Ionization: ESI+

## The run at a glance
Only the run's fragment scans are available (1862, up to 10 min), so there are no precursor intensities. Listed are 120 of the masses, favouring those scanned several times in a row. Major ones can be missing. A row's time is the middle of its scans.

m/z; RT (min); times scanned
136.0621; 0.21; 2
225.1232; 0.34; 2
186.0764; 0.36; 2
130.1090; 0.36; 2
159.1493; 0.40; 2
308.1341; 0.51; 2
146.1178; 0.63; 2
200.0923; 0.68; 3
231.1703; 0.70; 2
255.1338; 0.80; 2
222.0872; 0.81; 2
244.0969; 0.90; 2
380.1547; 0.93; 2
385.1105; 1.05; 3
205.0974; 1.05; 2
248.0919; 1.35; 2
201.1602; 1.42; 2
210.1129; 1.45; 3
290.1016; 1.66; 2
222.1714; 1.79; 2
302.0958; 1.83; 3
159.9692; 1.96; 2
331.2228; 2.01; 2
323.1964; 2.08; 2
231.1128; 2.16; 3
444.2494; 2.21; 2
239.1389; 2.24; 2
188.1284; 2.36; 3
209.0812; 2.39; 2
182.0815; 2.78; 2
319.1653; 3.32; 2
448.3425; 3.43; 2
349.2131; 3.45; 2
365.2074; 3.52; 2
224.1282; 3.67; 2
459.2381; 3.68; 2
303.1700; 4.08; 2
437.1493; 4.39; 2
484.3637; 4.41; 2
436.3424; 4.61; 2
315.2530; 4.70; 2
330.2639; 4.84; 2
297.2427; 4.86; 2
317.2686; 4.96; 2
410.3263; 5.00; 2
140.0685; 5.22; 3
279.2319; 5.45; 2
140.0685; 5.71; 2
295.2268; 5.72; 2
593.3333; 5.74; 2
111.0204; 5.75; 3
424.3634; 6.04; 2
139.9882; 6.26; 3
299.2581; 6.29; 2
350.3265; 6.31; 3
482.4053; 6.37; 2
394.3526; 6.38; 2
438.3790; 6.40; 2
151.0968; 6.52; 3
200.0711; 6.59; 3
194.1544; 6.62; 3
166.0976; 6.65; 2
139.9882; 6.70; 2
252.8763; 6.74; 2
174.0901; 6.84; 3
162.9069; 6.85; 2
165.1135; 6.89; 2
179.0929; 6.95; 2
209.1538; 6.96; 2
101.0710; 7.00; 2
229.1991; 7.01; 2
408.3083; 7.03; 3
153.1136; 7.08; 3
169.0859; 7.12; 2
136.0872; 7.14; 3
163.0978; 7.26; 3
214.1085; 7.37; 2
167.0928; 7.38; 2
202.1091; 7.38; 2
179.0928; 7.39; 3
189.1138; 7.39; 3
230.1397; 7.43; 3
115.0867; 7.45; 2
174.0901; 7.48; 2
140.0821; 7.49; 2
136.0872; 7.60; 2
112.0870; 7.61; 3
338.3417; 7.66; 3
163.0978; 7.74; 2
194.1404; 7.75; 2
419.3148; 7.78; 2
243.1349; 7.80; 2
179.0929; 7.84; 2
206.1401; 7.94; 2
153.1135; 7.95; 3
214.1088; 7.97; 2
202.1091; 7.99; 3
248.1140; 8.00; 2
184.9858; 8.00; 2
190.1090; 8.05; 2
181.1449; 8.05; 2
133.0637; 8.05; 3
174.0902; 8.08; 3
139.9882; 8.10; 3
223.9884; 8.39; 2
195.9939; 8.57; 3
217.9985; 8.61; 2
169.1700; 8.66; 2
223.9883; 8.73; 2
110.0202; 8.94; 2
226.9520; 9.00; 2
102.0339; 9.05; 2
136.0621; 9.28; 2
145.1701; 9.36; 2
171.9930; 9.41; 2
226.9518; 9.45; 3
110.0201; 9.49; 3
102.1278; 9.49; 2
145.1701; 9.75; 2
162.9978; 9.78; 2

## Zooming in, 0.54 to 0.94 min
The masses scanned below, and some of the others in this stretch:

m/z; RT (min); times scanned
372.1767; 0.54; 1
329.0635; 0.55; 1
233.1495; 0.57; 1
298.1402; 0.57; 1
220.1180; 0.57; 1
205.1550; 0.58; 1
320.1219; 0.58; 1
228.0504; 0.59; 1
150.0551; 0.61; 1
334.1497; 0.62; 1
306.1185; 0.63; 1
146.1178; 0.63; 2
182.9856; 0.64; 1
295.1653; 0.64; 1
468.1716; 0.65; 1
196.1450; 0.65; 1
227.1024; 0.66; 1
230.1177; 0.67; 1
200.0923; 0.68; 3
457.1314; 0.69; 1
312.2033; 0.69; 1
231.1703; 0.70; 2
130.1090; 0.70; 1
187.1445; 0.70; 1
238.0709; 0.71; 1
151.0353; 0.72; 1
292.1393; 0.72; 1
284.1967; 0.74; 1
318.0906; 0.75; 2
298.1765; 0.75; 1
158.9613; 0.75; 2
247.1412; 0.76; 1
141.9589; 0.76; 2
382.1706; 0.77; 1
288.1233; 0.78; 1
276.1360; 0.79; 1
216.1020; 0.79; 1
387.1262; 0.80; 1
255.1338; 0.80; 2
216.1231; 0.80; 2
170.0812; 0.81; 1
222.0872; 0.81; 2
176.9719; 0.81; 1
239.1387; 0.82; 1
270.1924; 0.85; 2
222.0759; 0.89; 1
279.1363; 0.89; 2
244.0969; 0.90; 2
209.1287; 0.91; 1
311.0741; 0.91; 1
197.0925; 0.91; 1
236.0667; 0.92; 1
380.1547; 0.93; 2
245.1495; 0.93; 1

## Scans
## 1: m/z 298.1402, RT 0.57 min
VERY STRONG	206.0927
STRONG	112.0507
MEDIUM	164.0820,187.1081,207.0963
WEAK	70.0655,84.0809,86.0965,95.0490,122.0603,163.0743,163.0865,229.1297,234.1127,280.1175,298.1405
Candidate ion formulas, none certain: C13H20N3O5+, score 0.53. If right, neutral C13H19N3O5, [M+H]+. Assuming C13H20N3O5+: assigned ions: 206.0927 C10H12N3O2+, 187.1081 C8H15N2O3+, 164.0820 C8H10N3O+, 112.0507 C4H6N3O+.

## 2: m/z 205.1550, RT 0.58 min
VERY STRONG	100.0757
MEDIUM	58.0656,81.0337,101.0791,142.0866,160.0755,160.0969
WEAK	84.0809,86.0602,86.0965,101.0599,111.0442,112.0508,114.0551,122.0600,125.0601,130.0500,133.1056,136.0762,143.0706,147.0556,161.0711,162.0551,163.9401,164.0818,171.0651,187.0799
Composition C9H21N2O3+; not identified further.
Peaks: 58.0656 C3H8N+; 81.0337 C5H5O+; 100.0757 C5H10NO+; 142.0866 C7H12NO2+; 160.0969 C7H14NO3+ loss of C2H7N

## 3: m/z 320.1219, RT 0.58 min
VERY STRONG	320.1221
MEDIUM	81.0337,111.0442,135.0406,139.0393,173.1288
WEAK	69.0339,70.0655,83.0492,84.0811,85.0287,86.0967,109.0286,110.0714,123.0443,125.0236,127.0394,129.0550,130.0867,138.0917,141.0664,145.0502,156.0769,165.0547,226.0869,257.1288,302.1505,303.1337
Fragments with one fitting formula: 173.1288 C8H17N2O2+, 156.0769 C6H10N3O2+, 141.0664 C6H9N2O2+, 139.0393 C7H7O3+, 138.0917 C8H12NO+, 130.0867 C6H12NO2+, 129.0550 C6H9O3+, 127.0394 C6H7O3+, 125.0236 C6H5O3+, 123.0443 C7H7O2+, 111.0442 C6H7O2+, 110.0714 C5H8N3+, 109.0286 C6H5O2+, 86.0967 C5H12N+, 85.0287 C4H5O2+, 84.0811 C5H10N+, 83.0492 C5H7O+, 81.0337 C5H5O+, 70.0655 C4H8N+, 69.0339 C4H5O+.

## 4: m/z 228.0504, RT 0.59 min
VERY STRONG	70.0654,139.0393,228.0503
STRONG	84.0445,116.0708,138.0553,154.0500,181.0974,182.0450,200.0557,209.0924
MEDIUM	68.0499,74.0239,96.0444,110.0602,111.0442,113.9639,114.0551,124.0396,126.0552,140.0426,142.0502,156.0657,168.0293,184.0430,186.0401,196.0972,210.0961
Ion C9H10NO6+, likely [M+H]+ of C9H9NO6; structure open.
Peaks: 68.0499 C4H6N+; 74.0239 C2H4NO2+; 84.0445 C4H6NO+; 96.0444 C5H6NO+; 110.0602 C6H8NO+; 111.0442 C6H7O2+; 114.0551 C5H8NO2+; 124.0396 C6H6NO2+; 126.0552 C6H8NO2+; 138.0553 C7H8NO2+ loss of C2H2O4; 139.0393 C7H7O3+ loss of C2H3NO3; 142.0502 C6H8NO3+ loss of C3H2O3; 154.0500 C7H8NO3+ loss of C2H2O3; 156.0657 C7H10NO3+ loss of C2O3; 168.0293 C7H6NO4+ loss of C2H4O2; 182.0450 C8H8NO4+ loss of CH2O2; 186.0401 C7H8NO5+ loss of C2H2O; 200.0557 C8H10NO5+ loss of CO; 228.0503 precursor

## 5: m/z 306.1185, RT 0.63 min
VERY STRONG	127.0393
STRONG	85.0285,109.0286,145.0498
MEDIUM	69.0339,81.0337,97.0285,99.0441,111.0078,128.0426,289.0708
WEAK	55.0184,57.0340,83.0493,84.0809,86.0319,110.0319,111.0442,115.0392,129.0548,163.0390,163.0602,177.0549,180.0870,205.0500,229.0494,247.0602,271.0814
Composition C12H20NO8+; not identified further.
Peaks: 69.0339 C4H5O+; 81.0337 C5H5O+; 85.0285 C4H5O2+; 97.0285 C5H5O2+; 99.0441 C5H7O2+; 109.0286 C6H5O2+; 111.0078 C5H3O3+; 127.0393 C6H7O3+; 145.0498 C6H9O4+

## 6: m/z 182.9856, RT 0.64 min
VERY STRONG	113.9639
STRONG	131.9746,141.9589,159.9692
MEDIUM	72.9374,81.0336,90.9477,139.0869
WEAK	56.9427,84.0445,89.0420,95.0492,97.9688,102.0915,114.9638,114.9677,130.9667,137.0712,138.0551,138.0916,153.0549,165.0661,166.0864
Reads as inorganic or metal-containing ion.

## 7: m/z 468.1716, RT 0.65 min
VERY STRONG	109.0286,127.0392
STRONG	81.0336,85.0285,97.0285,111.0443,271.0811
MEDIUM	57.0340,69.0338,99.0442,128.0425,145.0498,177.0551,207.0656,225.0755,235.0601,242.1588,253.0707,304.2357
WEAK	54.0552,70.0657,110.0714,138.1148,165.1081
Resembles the [M+NH4]+ spectrum of Fructofuranosyl 6-O-(4-hydroxybenzoyl)-alpha-D-glucopyranoside (O=C(OCC1OC(OC2(CO)OC(CO)C(O)C2O)C(O)C(O)C1O)c1ccc(O)cc1, m/z 480.1712); the precursor differs by -C. (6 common, 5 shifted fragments) Ion C18H30NO13+, neutral C18H26O13. The scaffold is a hypothesis.
Peaks: 57.0340 C3H5O+; 69.0338 C4H5O+; 81.0336 C5H5O+; 85.0285 C4H5O2+; 97.0285 C5H5O2+; 99.0442 C5H7O2+; 109.0286 C6H5O2+; 127.0392 C6H7O3+; 145.0498 C6H9O4+; 253.0707 C12H13O6+; 271.0811 C12H15O7+

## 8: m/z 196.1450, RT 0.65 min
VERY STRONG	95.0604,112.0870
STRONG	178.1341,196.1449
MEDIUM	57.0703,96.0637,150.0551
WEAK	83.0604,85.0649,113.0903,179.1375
Ion C10H18N3O+, likely [M+H]+ of C10H17N3O; structure open.
Peaks: 57.0703 C4H9+; 95.0604 C5H7N2+; 112.0870 C5H10N3+ loss of C5H8O; 178.1341 C10H16N3+ loss of H2O; 196.1449 precursor

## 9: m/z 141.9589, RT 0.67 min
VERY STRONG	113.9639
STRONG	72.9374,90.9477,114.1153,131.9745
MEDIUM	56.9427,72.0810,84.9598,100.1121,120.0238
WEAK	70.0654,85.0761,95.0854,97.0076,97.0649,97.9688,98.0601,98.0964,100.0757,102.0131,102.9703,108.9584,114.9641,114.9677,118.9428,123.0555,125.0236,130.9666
Reads as inorganic or metal-containing ion.

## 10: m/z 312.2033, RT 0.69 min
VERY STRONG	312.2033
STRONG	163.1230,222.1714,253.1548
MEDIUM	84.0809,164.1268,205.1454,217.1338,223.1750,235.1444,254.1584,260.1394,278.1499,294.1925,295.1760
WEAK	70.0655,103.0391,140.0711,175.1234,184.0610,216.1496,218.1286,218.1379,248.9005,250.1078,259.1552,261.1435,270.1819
C14H26N5O3+ fits the precursor's mass; [M+H]+ of C14H25N5O3. Structure not assigned.
Peaks: 70.0655 C4H8N+; 84.0809 C5H10N+; 103.0391 C4H7O3+; 140.0711 C7H10NO2+; 163.1230 C10H15N2+; 175.1234 C11H15N2+; 205.1454 C11H17N4+; 216.1496 C13H18N3+; 217.1338 C13H17N2O+; 218.1286 C12H16N3O+; 222.1714 C11H20N5+ loss of C3H6O3; 235.1444 C13H19N2O2+ loss of CH7N3O; 253.1548 C13H21N2O3+ loss of CH5N3; 259.1552 C14H19N4O+ loss of 2 H2O + NH3; 270.1819 C13H24N3O3+ loss of CH2N2; 294.1925 C14H24N5O2+ loss of H2O; 295.1760 C14H23N4O3+ loss of NH3; 312.2033 precursor

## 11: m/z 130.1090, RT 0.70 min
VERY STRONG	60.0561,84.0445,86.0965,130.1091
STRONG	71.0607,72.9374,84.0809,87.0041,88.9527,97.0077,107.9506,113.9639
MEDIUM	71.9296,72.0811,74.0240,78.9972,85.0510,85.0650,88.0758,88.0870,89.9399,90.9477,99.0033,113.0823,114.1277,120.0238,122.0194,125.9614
Ion C4H12N5+, likely [M+H]+ of C4H11N5; structure open. Much of the strong signal is not assigned to this ion.

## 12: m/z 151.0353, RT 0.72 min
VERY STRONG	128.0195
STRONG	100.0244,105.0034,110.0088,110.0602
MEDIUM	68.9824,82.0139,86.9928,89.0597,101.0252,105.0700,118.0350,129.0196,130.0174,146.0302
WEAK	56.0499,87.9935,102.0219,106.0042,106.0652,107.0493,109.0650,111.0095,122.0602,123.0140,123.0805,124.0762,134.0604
Probably not a sample metabolite as such: magnesium adduct ion, MgC5H7N2O2+. This scan alone may not settle the call.

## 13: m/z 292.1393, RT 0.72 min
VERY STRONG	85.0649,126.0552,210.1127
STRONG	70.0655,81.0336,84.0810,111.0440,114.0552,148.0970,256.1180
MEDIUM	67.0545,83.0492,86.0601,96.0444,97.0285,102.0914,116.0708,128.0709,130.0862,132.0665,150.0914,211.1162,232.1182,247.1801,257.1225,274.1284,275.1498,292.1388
Ion C12H22NO7+, likely [M+H]+ of C12H21NO7; structure open.
Peaks: 67.0545 C5H7+; 70.0655 C4H8N+; 81.0336 C5H5O+; 83.0492 C5H7O+; 84.0810 C5H10N+; 85.0649 C5H9O+; 86.0601 C4H8NO+; 96.0444 C5H6NO+; 97.0285 C5H5O2+; 102.0914 C5H12NO+; 111.0440 C6H7O2+; 114.0552 C5H8NO2+; 116.0708 C5H10NO2+; 126.0552 C6H8NO2+; 128.0709 C6H10NO2+; 130.0862 C6H12NO2+; 132.0665 C5H10NO3+; 148.0970 C6H14NO3+; 150.0914 C9H12NO+; 210.1127 C11H16NO3+; 232.1182 C10H18NO5+ loss of C2H4O2; 256.1180 C12H18NO5+ loss of 2 H2O; 274.1284 C12H20NO6+ loss of H2O; 292.1388 precursor

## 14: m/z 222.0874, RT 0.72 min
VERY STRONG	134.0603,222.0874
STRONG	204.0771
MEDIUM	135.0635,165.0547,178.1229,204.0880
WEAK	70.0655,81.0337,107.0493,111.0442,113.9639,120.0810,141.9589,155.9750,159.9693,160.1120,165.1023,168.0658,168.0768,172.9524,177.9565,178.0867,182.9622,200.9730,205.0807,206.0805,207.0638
Composition C10H12N3O3+; not identified further.
Ranked candidates for C10H11N3O3 [M+H]+: phorbatopsin B, NC1=NC(=O)C(C(O)c2ccc(O)cc2)N1 17%; CN1C(=Cc2ccc(CO)o2)C(=O)N=C1N (in silico) 3%; not listed 80%
Peaks: 134.0603 C8H8NO+ loss of C2H4N2O2; 165.0547 C9H9O3+ loss of CH3N3; 168.0658 C8H10NO3+ loss of C2H2N2; 204.0771 C10H10N3O2+ loss of H2O; 222.0874 precursor

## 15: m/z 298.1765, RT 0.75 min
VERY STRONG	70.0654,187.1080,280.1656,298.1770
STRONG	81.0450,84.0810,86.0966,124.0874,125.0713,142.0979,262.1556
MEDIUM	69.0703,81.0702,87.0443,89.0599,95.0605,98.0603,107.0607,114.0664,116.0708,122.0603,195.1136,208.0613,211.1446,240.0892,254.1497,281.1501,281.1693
Ion C14H24N3O4+, likely [M+H]+ of C14H23N3O4; structure open. Likely class: Fatty Acyls.
Ranked candidates for C14H23N3O4 [M+H]+: O=C(O)CCCCCCC(=O)NC(CO)Cc1cnc[nH]1 (in silico) 20%; not listed 80%
Peaks: 69.0703 C5H9+; 70.0654 C4H8N+; 81.0450 C4H5N2+; 81.0702 C6H9+; 84.0810 C5H10N+; 86.0966 C5H12N+; 87.0443 C4H7O2+; 95.0605 C5H7N2+; 98.0603 C5H8NO+; 107.0607 C6H7N2+; 114.0664 C4H8N3O+; 116.0708 C5H10NO2+; 122.0603 C7H8NO+; 124.0874 C6H10N3+; 125.0713 C6H9N2O+; 142.0979 C6H12N3O+; 187.1080 C8H15N2O3+; 195.1136 C10H15N2O2+; 211.1446 C11H19N2O2+ loss of C3H5NO2; 254.1497 C12H20N3O3+ loss of C2H4O; 262.1556 C14H20N3O2+ loss of 2 H2O; 280.1656 C14H22N3O3+ loss of H2O; 281.1501 C14H21N2O4+ loss of NH3; 298.1770 precursor

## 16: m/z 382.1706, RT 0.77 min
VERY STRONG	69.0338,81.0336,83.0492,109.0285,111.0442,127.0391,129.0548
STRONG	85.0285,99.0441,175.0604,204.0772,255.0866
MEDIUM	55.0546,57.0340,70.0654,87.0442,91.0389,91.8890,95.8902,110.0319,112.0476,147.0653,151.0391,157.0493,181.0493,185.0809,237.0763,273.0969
Ion C15H28NO10+, likely [M+NH4]+ of C15H24O10; structure open.
Peaks: 55.0546 C4H7+; 57.0340 C3H5O+; 69.0338 C4H5O+; 81.0336 C5H5O+; 83.0492 C5H7O+; 85.0285 C4H5O2+; 87.0442 C4H7O2+; 91.0389 C3H7O3+; 99.0441 C5H7O2+; 109.0285 C6H5O2+; 111.0442 C6H7O2+; 127.0391 C6H7O3+; 129.0548 C6H9O3+; 147.0653 C6H11O4+; 151.0391 C8H7O3+; 157.0493 C7H9O4+; 175.0604 C7H11O5+; 181.0493 C9H9O4+; 185.0809 C9H13O4+; 237.0763 C12H13O5+; 255.0866 C12H15O6+; 273.0969 C12H17O7+

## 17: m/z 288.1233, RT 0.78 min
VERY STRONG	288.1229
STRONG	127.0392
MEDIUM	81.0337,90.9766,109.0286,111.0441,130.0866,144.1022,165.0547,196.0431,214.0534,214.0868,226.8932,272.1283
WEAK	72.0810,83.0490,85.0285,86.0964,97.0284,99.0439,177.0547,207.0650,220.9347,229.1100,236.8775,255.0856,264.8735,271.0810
Ion C16H18NO4+, likely [M+H]+ of C16H17NO4; structure open.
Peaks: 72.0810 C4H10N+; 81.0337 C5H5O+; 83.0490 C5H7O+; 85.0285 C4H5O2+; 86.0964 C5H12N+; 97.0284 C5H5O2+; 99.0439 C5H7O2+; 109.0286 C6H5O2+; 111.0441 C6H7O2+; 127.0392 C6H7O3+; 130.0866 C6H12NO2+; 165.0547 C9H9O3+; 177.0547 C10H9O3+; 207.0650 C11H11O4+ loss of C5H7N; 214.0868 C13H12NO2+ loss of C3H6O2; 229.1100 C14H15NO2+•; 288.1229 precursor

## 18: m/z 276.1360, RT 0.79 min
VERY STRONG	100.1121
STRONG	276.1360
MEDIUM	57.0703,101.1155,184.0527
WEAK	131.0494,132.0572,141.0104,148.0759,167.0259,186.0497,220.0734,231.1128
Candidate ion formulas, none certain: C12H23NO4P+, score 0.60. Assuming C12H23NO4P+: fragment formulas: 100.1121 C6H14N+, 57.0703 C4H9+.

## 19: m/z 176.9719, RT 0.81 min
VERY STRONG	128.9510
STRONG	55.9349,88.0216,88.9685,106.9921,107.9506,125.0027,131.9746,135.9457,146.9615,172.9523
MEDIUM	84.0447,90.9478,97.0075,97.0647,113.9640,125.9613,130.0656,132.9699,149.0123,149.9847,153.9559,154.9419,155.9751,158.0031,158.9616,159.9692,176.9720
Reads as inorganic or metal-containing ion.

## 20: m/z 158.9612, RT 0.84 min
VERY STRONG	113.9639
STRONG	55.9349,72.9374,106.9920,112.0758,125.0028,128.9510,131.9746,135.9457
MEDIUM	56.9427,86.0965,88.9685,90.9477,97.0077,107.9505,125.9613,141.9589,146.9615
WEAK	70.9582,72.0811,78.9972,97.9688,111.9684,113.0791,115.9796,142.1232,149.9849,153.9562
Reads as inorganic or metal-containing ion.

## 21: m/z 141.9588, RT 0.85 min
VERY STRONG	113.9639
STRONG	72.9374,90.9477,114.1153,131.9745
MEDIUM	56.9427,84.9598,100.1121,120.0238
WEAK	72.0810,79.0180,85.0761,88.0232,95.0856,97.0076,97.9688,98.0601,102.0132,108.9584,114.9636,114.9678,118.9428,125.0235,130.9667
Reads as inorganic or metal-containing ion.

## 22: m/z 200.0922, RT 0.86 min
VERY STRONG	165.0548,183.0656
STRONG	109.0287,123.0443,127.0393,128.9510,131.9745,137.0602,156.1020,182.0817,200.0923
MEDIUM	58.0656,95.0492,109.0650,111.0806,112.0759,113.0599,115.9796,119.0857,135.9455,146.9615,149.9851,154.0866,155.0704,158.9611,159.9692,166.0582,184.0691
Ion formula probably C9H14NO4+.
Peaks: 95.0492 C6H7O+; 109.0287 C6H5O2+ loss of C3H9NO2; 109.0650 C7H9O+ loss of C2H5NO3; 111.0806 C7H11O+ loss of C2H3NO3; 113.0599 C6H9O2+ loss of C3H5NO2; 123.0443 C7H7O2+ loss of C2H7NO2; 127.0393 C6H7O3+ loss of C3H7NO; 137.0602 C8H9O2+ loss of CH5NO2; 154.0866 C8H12NO2+ loss of CH2O2; 155.0704 C8H11O3+ loss of CH3NO; 156.1020 C8H14NO2+ loss of CO2; 165.0548 C9H9O3+ loss of H2O + NH3; 182.0817 C9H12NO3+ loss of H2O; 183.0656 C9H11O4+ loss of NH3; 200.0923 precursor

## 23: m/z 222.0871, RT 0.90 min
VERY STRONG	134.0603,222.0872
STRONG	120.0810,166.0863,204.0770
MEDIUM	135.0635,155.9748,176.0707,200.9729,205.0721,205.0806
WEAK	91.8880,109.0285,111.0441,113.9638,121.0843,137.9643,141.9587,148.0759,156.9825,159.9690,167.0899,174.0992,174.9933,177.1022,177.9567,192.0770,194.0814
Ion formula probably C10H12N3O3+.
Peaks: 120.0810 C8H10N+; 134.0603 C8H8NO+ loss of C2H4N2O2; 166.0863 C9H12NO2+ loss of CN2O; 204.0770 C10H10N3O2+ loss of H2O; 222.0872 precursor

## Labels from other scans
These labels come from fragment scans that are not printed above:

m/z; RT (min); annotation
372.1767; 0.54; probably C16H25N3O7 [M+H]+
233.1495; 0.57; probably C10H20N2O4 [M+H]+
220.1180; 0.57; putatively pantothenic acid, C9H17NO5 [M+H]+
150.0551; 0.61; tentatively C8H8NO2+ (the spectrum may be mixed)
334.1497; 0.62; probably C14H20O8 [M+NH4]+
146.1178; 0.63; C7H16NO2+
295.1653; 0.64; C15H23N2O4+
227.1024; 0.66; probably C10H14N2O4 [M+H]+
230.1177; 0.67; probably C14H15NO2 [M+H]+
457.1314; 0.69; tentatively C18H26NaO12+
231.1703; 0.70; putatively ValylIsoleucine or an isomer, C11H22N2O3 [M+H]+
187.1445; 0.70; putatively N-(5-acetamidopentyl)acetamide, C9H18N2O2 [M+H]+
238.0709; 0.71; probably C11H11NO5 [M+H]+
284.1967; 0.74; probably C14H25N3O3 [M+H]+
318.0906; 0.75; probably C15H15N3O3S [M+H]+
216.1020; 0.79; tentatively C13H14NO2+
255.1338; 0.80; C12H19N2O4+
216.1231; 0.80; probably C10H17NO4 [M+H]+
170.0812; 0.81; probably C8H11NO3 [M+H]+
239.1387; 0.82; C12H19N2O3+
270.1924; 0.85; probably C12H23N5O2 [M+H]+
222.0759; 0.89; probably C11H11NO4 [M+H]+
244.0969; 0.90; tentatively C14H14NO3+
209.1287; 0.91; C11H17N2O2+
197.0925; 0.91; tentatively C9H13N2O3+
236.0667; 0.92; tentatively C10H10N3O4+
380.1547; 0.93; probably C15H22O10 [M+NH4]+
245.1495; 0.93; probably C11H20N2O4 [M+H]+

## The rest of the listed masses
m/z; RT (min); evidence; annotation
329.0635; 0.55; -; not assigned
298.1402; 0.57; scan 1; not assigned
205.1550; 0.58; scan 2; C9H21N2O3+
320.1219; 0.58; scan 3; not assigned
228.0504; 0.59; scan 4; probably C9H9NO6 [M+H]+
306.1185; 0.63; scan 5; C12H20NO8+
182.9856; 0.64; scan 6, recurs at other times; probably an inorganic or metal-containing ion (perhaps background, or a peak's tail)
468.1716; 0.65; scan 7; probably C18H26O13 [M+NH4]+
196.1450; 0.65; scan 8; probably C10H17N3O [M+H]+
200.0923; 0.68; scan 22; tentatively C9H14NO4+
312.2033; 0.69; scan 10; probably C14H25N5O3 [M+H]+
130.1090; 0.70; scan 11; probably C4H11N5 [M+H]+ (the spectrum may be mixed)
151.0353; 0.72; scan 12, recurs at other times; probably a magnesium adduct ion (perhaps background, or a peak's tail)
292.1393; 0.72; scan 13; probably C12H21NO7 [M+H]+
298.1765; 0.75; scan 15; probably C14H23N3O4 [M+H]+
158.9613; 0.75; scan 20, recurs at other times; probably an inorganic or metal-containing ion (perhaps background, or a peak's tail)
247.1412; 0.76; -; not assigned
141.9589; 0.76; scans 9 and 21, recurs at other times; probably an inorganic or metal-containing ion (perhaps background, or a peak's tail)
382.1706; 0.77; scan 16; probably C15H24O10 [M+NH4]+
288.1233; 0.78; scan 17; probably C16H17NO4 [M+H]+
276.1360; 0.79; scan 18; not assigned
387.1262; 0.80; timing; probably [M+Na]+ of the molecule that gives 382.1706 (C15H24O10)
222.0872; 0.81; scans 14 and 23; C10H12N3O3+
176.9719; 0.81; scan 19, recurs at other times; probably an inorganic or metal-containing ion (perhaps background, or a peak's tail)
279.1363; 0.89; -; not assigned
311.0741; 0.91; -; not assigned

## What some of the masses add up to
- At 0.77 min, 2 masses probably come from one molecule, C15H24O10: 382.1706 [M+NH4]+ and 387.1262 [M+Na]+.